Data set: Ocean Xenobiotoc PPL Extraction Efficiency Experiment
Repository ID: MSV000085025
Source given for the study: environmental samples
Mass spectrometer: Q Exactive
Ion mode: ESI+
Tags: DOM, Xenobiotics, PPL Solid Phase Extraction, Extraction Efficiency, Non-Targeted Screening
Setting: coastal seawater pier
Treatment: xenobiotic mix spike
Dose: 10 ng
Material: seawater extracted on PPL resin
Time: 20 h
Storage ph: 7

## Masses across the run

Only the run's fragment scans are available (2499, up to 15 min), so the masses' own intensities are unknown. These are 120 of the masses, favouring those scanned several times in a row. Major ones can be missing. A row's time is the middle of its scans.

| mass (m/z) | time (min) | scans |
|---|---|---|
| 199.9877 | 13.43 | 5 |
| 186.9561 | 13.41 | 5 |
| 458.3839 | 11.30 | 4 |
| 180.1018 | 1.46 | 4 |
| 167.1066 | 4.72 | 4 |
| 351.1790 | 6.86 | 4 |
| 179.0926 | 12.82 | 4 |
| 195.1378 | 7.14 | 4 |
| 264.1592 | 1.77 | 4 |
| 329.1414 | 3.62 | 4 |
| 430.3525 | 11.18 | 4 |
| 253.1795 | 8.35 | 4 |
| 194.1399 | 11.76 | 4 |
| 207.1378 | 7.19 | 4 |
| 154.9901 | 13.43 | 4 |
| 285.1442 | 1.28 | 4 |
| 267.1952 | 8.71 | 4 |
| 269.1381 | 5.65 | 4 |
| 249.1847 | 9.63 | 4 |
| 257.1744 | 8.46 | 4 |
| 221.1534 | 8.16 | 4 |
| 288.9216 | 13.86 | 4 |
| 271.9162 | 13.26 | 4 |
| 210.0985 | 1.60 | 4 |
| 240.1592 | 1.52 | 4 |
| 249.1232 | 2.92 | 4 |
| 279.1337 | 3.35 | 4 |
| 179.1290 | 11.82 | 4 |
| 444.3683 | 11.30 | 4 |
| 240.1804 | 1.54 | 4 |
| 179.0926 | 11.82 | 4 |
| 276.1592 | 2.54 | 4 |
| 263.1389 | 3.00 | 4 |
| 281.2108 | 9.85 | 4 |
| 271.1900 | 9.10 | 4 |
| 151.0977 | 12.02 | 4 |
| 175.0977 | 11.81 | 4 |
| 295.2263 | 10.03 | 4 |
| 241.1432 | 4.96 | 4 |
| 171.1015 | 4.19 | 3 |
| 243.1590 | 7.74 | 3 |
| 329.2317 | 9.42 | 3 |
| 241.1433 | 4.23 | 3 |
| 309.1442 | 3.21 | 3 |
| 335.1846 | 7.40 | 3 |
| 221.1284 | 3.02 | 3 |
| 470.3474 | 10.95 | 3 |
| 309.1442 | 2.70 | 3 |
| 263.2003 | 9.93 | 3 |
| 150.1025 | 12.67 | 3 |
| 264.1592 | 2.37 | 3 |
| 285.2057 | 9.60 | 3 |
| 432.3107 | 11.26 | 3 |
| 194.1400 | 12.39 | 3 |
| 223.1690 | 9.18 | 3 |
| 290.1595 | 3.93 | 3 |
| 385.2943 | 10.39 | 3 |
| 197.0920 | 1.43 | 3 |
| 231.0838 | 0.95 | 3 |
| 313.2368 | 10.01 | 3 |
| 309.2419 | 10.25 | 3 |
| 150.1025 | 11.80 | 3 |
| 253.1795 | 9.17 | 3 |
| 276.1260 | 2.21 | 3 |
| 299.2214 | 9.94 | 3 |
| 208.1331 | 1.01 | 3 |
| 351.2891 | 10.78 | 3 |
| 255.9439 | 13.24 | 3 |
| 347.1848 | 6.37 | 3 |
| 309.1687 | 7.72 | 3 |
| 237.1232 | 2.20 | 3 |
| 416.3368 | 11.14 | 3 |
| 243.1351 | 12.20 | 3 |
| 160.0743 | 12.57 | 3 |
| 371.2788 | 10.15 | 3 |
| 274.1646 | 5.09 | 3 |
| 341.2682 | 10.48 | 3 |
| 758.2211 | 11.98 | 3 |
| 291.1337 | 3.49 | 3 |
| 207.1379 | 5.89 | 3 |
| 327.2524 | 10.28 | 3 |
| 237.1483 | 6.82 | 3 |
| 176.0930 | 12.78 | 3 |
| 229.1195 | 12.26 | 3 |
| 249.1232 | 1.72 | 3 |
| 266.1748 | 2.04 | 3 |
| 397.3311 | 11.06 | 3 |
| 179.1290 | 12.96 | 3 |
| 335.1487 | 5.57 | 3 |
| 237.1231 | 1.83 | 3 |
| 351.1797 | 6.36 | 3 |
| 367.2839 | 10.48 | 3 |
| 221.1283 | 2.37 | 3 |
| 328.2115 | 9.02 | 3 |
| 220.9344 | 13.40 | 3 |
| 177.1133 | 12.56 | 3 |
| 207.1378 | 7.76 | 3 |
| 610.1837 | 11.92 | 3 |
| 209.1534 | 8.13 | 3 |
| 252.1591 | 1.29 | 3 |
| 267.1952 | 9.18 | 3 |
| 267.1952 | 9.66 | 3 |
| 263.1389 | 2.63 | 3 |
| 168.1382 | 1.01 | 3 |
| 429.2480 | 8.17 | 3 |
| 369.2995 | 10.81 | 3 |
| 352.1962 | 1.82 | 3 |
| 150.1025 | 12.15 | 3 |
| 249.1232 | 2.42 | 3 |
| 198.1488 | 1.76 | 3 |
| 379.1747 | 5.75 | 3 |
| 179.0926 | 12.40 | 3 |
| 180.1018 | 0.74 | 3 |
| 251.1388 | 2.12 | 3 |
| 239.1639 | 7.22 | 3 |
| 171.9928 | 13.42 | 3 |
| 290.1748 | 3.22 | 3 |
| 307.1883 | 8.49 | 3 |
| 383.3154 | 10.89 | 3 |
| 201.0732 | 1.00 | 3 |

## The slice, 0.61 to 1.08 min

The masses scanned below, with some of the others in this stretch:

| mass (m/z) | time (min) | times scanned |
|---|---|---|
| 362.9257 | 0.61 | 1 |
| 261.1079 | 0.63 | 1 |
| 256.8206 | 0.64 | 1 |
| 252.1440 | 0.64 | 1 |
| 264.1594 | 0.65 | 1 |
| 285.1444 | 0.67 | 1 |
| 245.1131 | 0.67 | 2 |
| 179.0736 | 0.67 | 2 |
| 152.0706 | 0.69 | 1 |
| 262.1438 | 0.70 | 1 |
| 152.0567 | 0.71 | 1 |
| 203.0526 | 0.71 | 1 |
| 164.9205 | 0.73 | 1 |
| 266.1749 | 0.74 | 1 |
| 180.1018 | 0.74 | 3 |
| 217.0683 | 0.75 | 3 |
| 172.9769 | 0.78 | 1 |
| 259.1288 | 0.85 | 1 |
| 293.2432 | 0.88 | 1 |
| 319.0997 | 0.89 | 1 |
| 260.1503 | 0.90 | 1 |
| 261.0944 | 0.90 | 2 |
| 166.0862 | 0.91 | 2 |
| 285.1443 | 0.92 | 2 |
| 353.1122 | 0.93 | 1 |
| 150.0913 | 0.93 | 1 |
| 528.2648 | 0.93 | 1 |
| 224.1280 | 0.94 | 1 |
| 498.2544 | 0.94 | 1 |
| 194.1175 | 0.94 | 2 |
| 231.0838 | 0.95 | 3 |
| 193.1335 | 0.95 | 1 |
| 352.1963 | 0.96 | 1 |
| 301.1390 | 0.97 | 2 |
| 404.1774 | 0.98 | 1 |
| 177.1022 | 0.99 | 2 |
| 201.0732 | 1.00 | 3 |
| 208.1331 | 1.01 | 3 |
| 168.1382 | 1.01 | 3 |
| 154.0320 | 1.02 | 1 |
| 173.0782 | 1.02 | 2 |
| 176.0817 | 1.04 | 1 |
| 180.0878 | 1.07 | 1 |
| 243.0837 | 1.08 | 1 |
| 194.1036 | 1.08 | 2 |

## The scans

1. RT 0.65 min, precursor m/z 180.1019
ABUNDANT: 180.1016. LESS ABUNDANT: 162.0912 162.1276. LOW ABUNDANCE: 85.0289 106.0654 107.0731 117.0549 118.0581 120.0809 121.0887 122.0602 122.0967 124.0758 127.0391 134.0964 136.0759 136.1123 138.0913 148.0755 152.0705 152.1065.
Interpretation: C10H14NO2+; most likely C10H13NO2 as [M+H]+. No structure assigned. (p = 0.90).
Fragment ions:
180.1016 C10H14NO2+ (precursor)
162.0912 C10H12NO+ (H2O lost)
152.0705 C8H10NO2+ (C2H4 lost)
148.0755 C9H10NO+ (CH4O lost)
138.0913 C8H12NO+ (C2H2O lost)
134.0964 C9H12N+ (CH2O2 lost)
122.0967 C8H12N+ (C2H2O2 lost)
122.0602 C7H8NO+ (C3H6O lost)
120.0809 C8H10N+ (C2H4O2 lost)

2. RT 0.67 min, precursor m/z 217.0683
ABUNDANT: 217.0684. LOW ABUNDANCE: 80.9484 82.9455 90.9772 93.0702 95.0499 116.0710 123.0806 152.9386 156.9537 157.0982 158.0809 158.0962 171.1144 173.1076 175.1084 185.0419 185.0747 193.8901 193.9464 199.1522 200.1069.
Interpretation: Neutral losses: CH4O to 185.0419. By mass alone: 93.0702 C7H9+.

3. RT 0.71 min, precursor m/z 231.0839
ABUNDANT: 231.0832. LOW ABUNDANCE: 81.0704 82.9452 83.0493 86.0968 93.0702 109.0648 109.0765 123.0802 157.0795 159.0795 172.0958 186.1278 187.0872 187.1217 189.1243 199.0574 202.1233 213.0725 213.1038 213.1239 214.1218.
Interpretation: Neutral losses: CH4O to 199.0574. By mass alone: 109.0765 C6H9N2+, 93.0702 C7H9+, 81.0704 C6H9+.

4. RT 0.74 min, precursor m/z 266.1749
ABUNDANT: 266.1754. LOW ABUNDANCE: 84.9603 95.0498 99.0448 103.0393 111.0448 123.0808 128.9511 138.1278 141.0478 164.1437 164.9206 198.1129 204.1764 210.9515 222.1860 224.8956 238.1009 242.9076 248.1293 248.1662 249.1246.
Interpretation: C15H24NO3+; most likely C15H23NO3 as [M+H]+. No structure assigned.

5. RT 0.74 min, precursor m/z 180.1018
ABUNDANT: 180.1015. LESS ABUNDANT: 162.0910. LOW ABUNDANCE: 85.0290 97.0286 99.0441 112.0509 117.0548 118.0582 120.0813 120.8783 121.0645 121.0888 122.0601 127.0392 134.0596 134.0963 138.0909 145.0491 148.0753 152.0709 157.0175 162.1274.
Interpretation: Neutral losses: H2O to 162.0910, C2H4 to 152.0709, CH2O2 to 134.0963, C2H4O2 to 120.0813. Tentative formulas, best first: C10H14NO2+, score 0.84. If right, neutral C10H13NO2, [M+H]+. If C10H14NO2+: assigned product ions: 162.0910 C10H12NO+, 152.0709 C8H10NO2+, 148.0753 C9H10NO+, 138.0909 C8H12NO+, 134.0963 C9H12N+, 134.0596 C8H8NO+, 122.0601 C7H8NO+, 121.0645 C8H9O+, 120.0813 C8H10N+, 99.0441 C5H7O2+, 97.0286 C5H5O2+, 85.0290 C4H5O2+.

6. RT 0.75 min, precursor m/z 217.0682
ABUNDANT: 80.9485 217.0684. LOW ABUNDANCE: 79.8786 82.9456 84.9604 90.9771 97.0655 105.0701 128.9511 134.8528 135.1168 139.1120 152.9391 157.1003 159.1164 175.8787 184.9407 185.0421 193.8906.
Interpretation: Reads as inorganic or metal-containing ion. (p = 0.80)

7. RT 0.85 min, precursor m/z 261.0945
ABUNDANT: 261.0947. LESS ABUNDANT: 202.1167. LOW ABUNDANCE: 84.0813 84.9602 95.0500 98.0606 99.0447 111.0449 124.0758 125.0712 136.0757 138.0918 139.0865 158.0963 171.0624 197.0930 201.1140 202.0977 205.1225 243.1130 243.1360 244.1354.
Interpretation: By mass alone: 139.0865 C7H11N2O+, 138.0918 C8H12NO+, 136.0757 C8H10NO+, 125.0712 C6H9N2O+, 124.0758 C7H10NO+, 99.0447 C5H7O2+, 98.0606 C5H8NO+, 84.0813 C5H10N+.

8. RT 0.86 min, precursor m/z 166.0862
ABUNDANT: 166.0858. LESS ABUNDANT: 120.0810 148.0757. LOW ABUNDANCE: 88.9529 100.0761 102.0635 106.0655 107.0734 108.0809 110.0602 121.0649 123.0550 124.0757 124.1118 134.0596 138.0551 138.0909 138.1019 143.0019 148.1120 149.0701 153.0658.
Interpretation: C9H12NO2+; most likely C9H11NO2 as [M+H]+. No structure assigned. (p = 0.85).
Fragment ions:
166.0858 C9H12NO2+ (precursor)
148.0757 C9H10NO+ (H2O lost)
138.0909 C8H12NO+ (CO lost)
138.0551 C7H8NO2+ (C2H4 lost)
124.0757 C7H10NO+ (C2H2O lost)
121.0649 C8H9O+ (CH3NO lost)
120.0810 C8H10N+ (CH2O2 lost)
108.0809 C7H10N+ (C2H2O2 lost)
107.0734 C7H9N+•
106.0655 C7H8N+ (C2H4O2 lost)
100.0761 C5H10NO+ (C4H2O lost)

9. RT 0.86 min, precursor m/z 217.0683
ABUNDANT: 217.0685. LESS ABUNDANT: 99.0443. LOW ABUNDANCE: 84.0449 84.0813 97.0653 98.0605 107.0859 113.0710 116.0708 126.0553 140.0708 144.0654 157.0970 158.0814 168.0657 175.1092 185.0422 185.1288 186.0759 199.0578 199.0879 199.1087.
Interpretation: Neutral losses: H2O to 199.0578, CH4O to 185.0422. By mass alone: 144.0654 C6H10NO3+, 140.0708 C7H10NO2+, 126.0553 C6H8NO2+, 113.0710 C5H9N2O+, 98.0605 C5H8NO+, 84.0449 C4H6NO+.

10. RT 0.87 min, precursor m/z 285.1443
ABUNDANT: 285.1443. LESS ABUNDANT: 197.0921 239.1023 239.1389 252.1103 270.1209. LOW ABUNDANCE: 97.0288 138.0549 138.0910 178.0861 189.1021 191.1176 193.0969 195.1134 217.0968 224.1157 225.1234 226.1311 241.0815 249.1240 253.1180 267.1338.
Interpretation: [M+H]+ of C13H20N2O5, probably Palythene, CC=CNC1=C(OC)C(=NCC(=O)O)CC(O)(CO)C1. (p = 0.76). Class: Carboxylic acids and derivatives.
Possible structures for C13H20N2O5 [M+H]+ (probability):
Palythene, CC=CNC1=C(OC)C(=NCC(=O)O)CC(O)(CO)C1: 0.76
something else: 0.24
Fragment ions:
285.1443 C13H21N2O5+ (precursor)
270.1209 C12H18N2O5+•
267.1338 C13H19N2O4+ (H2O lost)
253.1180 C12H17N2O4+ (CH4O lost)
252.1103 C12H16N2O4+•
249.1240 C13H17N2O3+ (2 H2O lost)
241.0815 C10H13N2O5+ (C3H8 lost)
239.1389 C12H19N2O3+ (CH2O2 lost)
239.1023 C11H15N2O4+ (C2H6O lost)
226.1311 C11H18N2O3+•
225.1234 C11H17N2O3+ from *N=C1CC(O)(CO)CC(NC=CC)=C1OC
224.1157 C11H16N2O3+•
197.0921 C9H13N2O3+ (C4H8O2 lost)
195.1134 C10H15N2O2+ (C3H6O3 lost)
193.0969 C10H13N2O2+ (C3H8O3 lost)
191.1176 C11H15N2O+ (C2H6O4 lost)
189.1021 C11H13N2O+
138.0910 C8H12NO+
138.0549 C7H8NO2+
97.0288 C5H5O2+

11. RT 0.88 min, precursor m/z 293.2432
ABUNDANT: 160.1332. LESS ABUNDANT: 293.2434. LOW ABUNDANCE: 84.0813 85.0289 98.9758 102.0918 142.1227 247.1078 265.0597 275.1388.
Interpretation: C14H32N2O4, seen as [M+H]+; assigned to Edetol, CC(O)CN(CCN(CC(C)O)CC(C)O)CC(C)O. (p = 0.90). Class: Organonitrogen compounds.
Possible structures for C14H32N2O4 [M+H]+ (probability):
Edetol, CC(O)CN(CCN(CC(C)O)CC(C)O)CC(C)O: 0.90
something else: 0.10
Fragment ions:
293.2434 C14H33N2O4+ (precursor)
160.1332 C8H18NO2+ from *CCN(CC(C)O)CC(C)O
142.1227 C8H16NO+
84.0813 C5H10N+

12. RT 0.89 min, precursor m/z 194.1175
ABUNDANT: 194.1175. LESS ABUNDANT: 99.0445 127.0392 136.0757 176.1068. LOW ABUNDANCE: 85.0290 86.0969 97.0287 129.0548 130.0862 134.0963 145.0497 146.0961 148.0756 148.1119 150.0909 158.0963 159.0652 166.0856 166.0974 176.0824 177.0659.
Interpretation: Neutral losses: H2O to 176.1068, 2 H2O to 158.0963, CH2O2 to 148.1119, C2H4O2 to 134.0963. By mass alone: 166.0974 C8H12N3O+, 148.0756 C9H10NO+, 136.0757 C8H10NO+, 134.0963 C9H12N+, 99.0445 C5H7O2+, 97.0287 C5H5O2+, 86.0969 C5H12N+, 85.0290 C4H5O2+.

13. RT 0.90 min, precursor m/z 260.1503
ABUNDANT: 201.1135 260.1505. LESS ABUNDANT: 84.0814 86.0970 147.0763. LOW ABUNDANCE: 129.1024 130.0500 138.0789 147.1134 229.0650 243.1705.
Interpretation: Ion formula probably C13H18N5O+. This spectrum alone may not be enough to confirm it. (p = 0.75).
Possible structures for C13H17N5O [M+H]+ (probability):
1,N6-Hydroxy-epoxyoctenal-adenine, CCCCCC(O)c1cnc2c3[nH]cnc3ncn12: 0.50
something else: 0.50
Fragment ions:
260.1505 C13H18N5O+ (precursor)
201.1135 C11H13N4+ (C2H5NO lost)
86.0970 C5H12N+
84.0814 C5H10N+

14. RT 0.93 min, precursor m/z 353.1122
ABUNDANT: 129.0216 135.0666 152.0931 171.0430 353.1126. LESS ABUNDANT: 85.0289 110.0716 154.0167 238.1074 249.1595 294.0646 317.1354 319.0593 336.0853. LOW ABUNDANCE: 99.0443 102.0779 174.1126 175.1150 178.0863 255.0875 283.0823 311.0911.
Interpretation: Neutral losses: HCl to 317.1354. By mass alone: 174.1126 C8H16NO3+, 152.0931 C6H10N5+, 135.0666 C6H7N4+, 110.0716 C5H8N3+, 99.0443 C5H7O2+, 85.0289 C4H5O2+.

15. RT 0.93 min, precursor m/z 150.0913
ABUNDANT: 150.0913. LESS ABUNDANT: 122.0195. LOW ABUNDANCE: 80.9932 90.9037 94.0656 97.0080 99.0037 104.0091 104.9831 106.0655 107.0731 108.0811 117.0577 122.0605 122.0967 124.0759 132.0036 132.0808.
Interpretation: Ion formula probably C9H12NO+.

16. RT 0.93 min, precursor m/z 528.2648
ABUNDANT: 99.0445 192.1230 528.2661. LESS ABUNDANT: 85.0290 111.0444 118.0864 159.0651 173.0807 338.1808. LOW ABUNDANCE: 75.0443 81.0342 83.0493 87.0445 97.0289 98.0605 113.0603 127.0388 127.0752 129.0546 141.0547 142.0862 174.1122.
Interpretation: C22H42NO13+; most likely C22H41NO13 as [M+H]+. No structure assigned. (p = 0.94). Class: Organooxygen compounds.
Fragment ions:
528.2661 C22H42NO13+ (precursor)
338.1808 C14H28NO8+
192.1230 C8H18NO4+
174.1122 C8H16NO3+
173.0807 C8H13O4+
159.0651 C7H11O4+
142.0862 C7H12NO2+
127.0388 C6H7O3+
118.0864 C5H12NO2+
113.0603 C6H9O2+
111.0444 C6H7O2+
99.0445 C5H7O2+
98.0605 C5H8NO+
87.0445 C4H7O2+
85.0290 C4H5O2+
81.0342 C5H5O+

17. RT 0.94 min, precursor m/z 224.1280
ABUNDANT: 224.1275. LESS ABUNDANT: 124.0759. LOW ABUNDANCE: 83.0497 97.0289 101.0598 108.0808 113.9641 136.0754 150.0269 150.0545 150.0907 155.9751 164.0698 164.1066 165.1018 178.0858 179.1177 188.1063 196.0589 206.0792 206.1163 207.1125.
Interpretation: Ion formula C12H18NO3+; adduct and structure open. (p = 0.98).
Fragment ions:
224.1275 C12H18NO3+ (precursor)
178.0858 C10H12NO2+ (C2H6O lost)
164.1066 C10H14NO+ (C2H4O2 lost)
150.0907 C9H12NO+ (C3H6O2 lost)
150.0545 C8H8NO2+ (C4H10O lost)
136.0754 C8H10NO+ (C4H8O2 lost)
124.0759 C7H10NO+
108.0808 C7H10N+
101.0598 C5H9O2+
97.0289 C5H5O2+
83.0497 C5H7O+

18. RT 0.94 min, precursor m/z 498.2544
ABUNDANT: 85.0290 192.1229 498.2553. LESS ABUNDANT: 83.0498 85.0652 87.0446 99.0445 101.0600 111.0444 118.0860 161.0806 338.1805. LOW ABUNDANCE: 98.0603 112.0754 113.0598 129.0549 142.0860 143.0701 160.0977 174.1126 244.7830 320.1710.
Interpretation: C21H40NO12+; most likely C21H39NO12 as [M+H]+. No structure assigned. (p = 0.94). Class: Organooxygen compounds.
Fragment ions:
498.2553 C21H40NO12+ (precursor)
192.1229 C8H18NO4+
174.1126 C8H16NO3+
161.0806 C7H13O4+
143.0701 C7H11O3+
142.0860 C7H12NO2+
118.0860 C5H12NO2+
111.0444 C6H7O2+
101.0600 C5H9O2+
99.0445 C5H7O2+
98.0603 C5H8NO+
87.0446 C4H7O2+
85.0652 C5H9O+
85.0290 C4H5O2+
83.0498 C5H7O+

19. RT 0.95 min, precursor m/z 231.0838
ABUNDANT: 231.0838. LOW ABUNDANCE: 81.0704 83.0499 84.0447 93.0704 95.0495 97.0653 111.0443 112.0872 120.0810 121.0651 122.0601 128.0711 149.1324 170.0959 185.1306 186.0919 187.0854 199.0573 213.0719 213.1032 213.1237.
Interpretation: Neutral losses: CH4O to 199.0573. By mass alone: 128.0711 C6H10NO2+, 122.0601 C7H8NO+, 121.0651 C8H9O+, 112.0872 C5H10N3+, 95.0495 C6H7O+, 93.0704 C7H9+, 84.0447 C4H6NO+, 81.0704 C6H9+.

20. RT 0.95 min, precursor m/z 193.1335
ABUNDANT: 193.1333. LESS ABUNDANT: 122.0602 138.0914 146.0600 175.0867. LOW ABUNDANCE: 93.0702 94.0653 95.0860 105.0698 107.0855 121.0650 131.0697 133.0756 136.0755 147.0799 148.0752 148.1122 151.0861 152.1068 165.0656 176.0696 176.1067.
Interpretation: Ion formula C11H17N2O+; adduct and structure open. (p = 1.00).
Fragment ions:
193.1333 C11H17N2O+ (precursor)
176.1067 C11H14NO+ (NH3 lost)
152.1068 C9H14NO+ (C2H3N lost)
151.0861 C8H11N2O+ (C3H6 lost)
148.1122 C10H14N+ (CH3NO lost)
148.0752 C9H10NO+ (C2H7N lost)
147.0799 C10H11O+ (CH6N2 lost)
138.0914 C8H12NO+ (C3H5N lost)
136.0755 C8H10NO+ (C3H7N lost)
133.0756 C8H9N2+ (C3H8O lost)
122.0602 C7H8NO+ (C4H9N lost)
121.0650 C8H9O+ (C3H8N2 lost)
107.0855 C8H11+ (C3H6N2O lost)
105.0698 C8H9+ (C3H8N2O lost)
95.0860 C7H11+ (C4H6N2O lost)
94.0653 C6H8N+ (C5H9NO lost)
93.0702 C7H9+

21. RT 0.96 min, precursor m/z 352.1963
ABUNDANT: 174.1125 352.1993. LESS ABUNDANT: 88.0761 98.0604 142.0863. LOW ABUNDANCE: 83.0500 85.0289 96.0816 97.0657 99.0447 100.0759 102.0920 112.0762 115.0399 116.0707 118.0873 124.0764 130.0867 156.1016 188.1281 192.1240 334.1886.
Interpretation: Ion formula C15H30NO8+; adduct and structure open. (p = 1.00). Class: Organooxygen compounds.
Fragment ions:
352.1993 C15H30NO8+ (precursor)
192.1240 C8H18NO4+
188.1281 C9H18NO3+
174.1125 C8H16NO3+
156.1016 C8H14NO2+
142.0863 C7H12NO2+
124.0764 C7H10NO+
118.0873 C5H12NO2+
116.0707 C5H10NO2+
115.0399 C5H7O3+
112.0762 C6H10NO+
102.0920 C5H12NO+
100.0759 C5H10NO+
99.0447 C5H7O2+
98.0604 C5H8NO+
96.0816 C6H10N+
88.0761 C4H10NO+
85.0289 C4H5O2+
83.0500 C5H7O+

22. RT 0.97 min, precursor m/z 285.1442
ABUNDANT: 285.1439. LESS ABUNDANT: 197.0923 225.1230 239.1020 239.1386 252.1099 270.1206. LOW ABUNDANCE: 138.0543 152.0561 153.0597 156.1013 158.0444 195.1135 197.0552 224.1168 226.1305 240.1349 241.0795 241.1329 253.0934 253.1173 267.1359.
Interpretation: [M+H]+ of C13H20N2O5, probably Palythene, CC=CNC1=C(OC)C(=NCC(=O)O)CC(O)(CO)C1. (p = 0.73). Class: Carboxylic acids and derivatives.
Possible structures for C13H20N2O5 [M+H]+ (probability):
Palythene, CC=CNC1=C(OC)C(=NCC(=O)O)CC(O)(CO)C1: 0.73
something else: 0.27
Fragment ions:
285.1439 C13H21N2O5+ (precursor)
270.1206 C12H18N2O5+•
239.1386 C12H19N2O3+ (CH2O2 lost)
225.1230 C11H17N2O3+ from *N=C1CC(O)(CO)CC(NC=CC)=C1OC
224.1168 C11H16N2O3+•
197.0923 C9H13N2O3+ (C4H8O2 lost)
197.0552 C8H9N2O4+ (C5H12O lost)
195.1135 C10H15N2O2+ (C3H6O3 lost)
158.0444 C6H8NO4+
156.1013 C8H14NO2+
152.0561 C4H10NO5+
138.0543 C7H8NO2+

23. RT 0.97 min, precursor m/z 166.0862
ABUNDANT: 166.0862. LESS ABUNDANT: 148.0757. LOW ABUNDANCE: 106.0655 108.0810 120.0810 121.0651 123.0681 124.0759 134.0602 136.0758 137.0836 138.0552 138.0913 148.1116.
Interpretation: C9H12NO2+; most likely C9H11NO2 as [M+H]+. No structure assigned. (p = 0.96).
Fragment ions:
166.0862 C9H12NO2+ (precursor)
148.0757 C9H10NO+ (H2O lost)
138.0913 C8H12NO+ (CO lost)
138.0552 C7H8NO2+ (C2H4 lost)
136.0758 C8H10NO+ (CH2O lost)
134.0602 C8H8NO+ (CH4O lost)
121.0651 C8H9O+ (CH3NO lost)
120.0810 C8H10N+ (CH2O2 lost)

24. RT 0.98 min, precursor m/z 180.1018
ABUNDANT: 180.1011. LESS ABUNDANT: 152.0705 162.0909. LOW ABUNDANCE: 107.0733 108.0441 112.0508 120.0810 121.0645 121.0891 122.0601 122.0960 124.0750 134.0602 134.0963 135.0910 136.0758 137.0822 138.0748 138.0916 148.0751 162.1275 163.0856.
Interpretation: C10H14NO2+; most likely C10H13NO2 as [M+H]+. No structure assigned. (p = 0.81).
Fragment ions:
180.1011 C10H14NO2+ (precursor)
162.0909 C10H12NO+ (H2O lost)
152.0705 C8H10NO2+ (C2H4 lost)
148.0751 C9H10NO+ (CH4O lost)
138.0916 C8H12NO+ (C2H2O lost)
136.0758 C8H10NO+ (C2H4O lost)
134.0963 C9H12N+ (CH2O2 lost)
134.0602 C8H8NO+ (C2H6O lost)
124.0750 C7H10NO+ (C3H4O lost)
122.0960 C8H12N+ (C2H2O2 lost)
122.0601 C7H8NO+ (C3H6O lost)
121.0645 C8H9O+ (C2H5NO lost)
120.0810 C8H10N+ (C2H4O2 lost)
108.0441 C6H6NO+ (C4H8O lost)
107.0733 C7H9N+•

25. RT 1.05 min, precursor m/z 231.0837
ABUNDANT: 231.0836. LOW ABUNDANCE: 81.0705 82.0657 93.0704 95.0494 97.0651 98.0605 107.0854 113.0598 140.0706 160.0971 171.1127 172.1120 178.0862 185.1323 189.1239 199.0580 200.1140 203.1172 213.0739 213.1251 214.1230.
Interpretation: Neutral losses: H2O to 213.0739, CH4O to 199.0580. By mass alone: 140.0706 C7H10NO2+, 107.0854 C8H11+, 95.0494 C6H7O+, 93.0704 C7H9+, 81.0705 C6H9+.

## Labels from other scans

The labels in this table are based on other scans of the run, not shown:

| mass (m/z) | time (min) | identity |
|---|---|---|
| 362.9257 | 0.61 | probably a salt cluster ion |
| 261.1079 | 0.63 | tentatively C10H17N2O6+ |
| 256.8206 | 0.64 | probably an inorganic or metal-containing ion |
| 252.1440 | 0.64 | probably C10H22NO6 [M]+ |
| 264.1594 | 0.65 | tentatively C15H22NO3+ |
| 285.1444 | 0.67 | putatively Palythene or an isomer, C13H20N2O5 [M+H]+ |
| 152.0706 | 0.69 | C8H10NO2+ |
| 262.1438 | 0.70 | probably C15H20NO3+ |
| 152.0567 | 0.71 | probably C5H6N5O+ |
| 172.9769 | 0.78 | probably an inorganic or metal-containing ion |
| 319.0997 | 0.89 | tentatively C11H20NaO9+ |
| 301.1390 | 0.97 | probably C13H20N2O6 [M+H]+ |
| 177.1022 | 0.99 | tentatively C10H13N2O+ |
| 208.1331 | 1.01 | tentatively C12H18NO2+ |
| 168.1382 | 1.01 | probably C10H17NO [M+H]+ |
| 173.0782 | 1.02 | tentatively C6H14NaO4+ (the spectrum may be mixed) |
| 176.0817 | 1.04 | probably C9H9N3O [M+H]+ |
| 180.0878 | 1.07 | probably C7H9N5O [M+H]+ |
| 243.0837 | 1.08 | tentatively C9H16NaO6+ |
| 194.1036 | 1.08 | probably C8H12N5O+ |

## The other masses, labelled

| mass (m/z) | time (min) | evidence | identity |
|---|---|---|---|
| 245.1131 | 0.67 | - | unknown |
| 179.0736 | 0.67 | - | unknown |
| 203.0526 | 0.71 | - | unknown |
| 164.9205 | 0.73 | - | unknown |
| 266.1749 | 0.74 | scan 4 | probably C15H23NO3 [M+H]+ |
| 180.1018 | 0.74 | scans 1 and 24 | probably C10H13NO2 [M+H]+ |
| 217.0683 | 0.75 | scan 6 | probably an inorganic or metal-containing ion |
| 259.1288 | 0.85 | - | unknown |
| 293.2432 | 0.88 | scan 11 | Edetol, C14H32N2O4 [M+H]+, usually a lab contaminant |
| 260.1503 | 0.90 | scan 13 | tentatively C13H18N5O+ |
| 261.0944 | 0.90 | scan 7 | unknown |
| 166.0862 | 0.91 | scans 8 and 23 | probably C9H11NO2 [M+H]+ |
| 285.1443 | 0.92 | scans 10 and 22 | likely Palythene, C13H20N2O5 [M+H]+ |
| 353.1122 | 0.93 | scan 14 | unknown |
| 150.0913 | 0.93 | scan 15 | tentatively C9H12NO+ |
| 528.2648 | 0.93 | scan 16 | probably C22H41NO13 [M+H]+ |
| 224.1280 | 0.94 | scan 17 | C12H18NO3+ |
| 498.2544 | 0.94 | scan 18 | probably C21H39NO12 [M+H]+ |
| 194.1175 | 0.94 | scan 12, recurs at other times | unknown (perhaps background, or a peak's tail) |
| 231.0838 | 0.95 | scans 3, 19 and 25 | unknown |
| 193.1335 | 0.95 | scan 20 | C11H17N2O+ |
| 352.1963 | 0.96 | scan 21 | C15H30NO8+ |
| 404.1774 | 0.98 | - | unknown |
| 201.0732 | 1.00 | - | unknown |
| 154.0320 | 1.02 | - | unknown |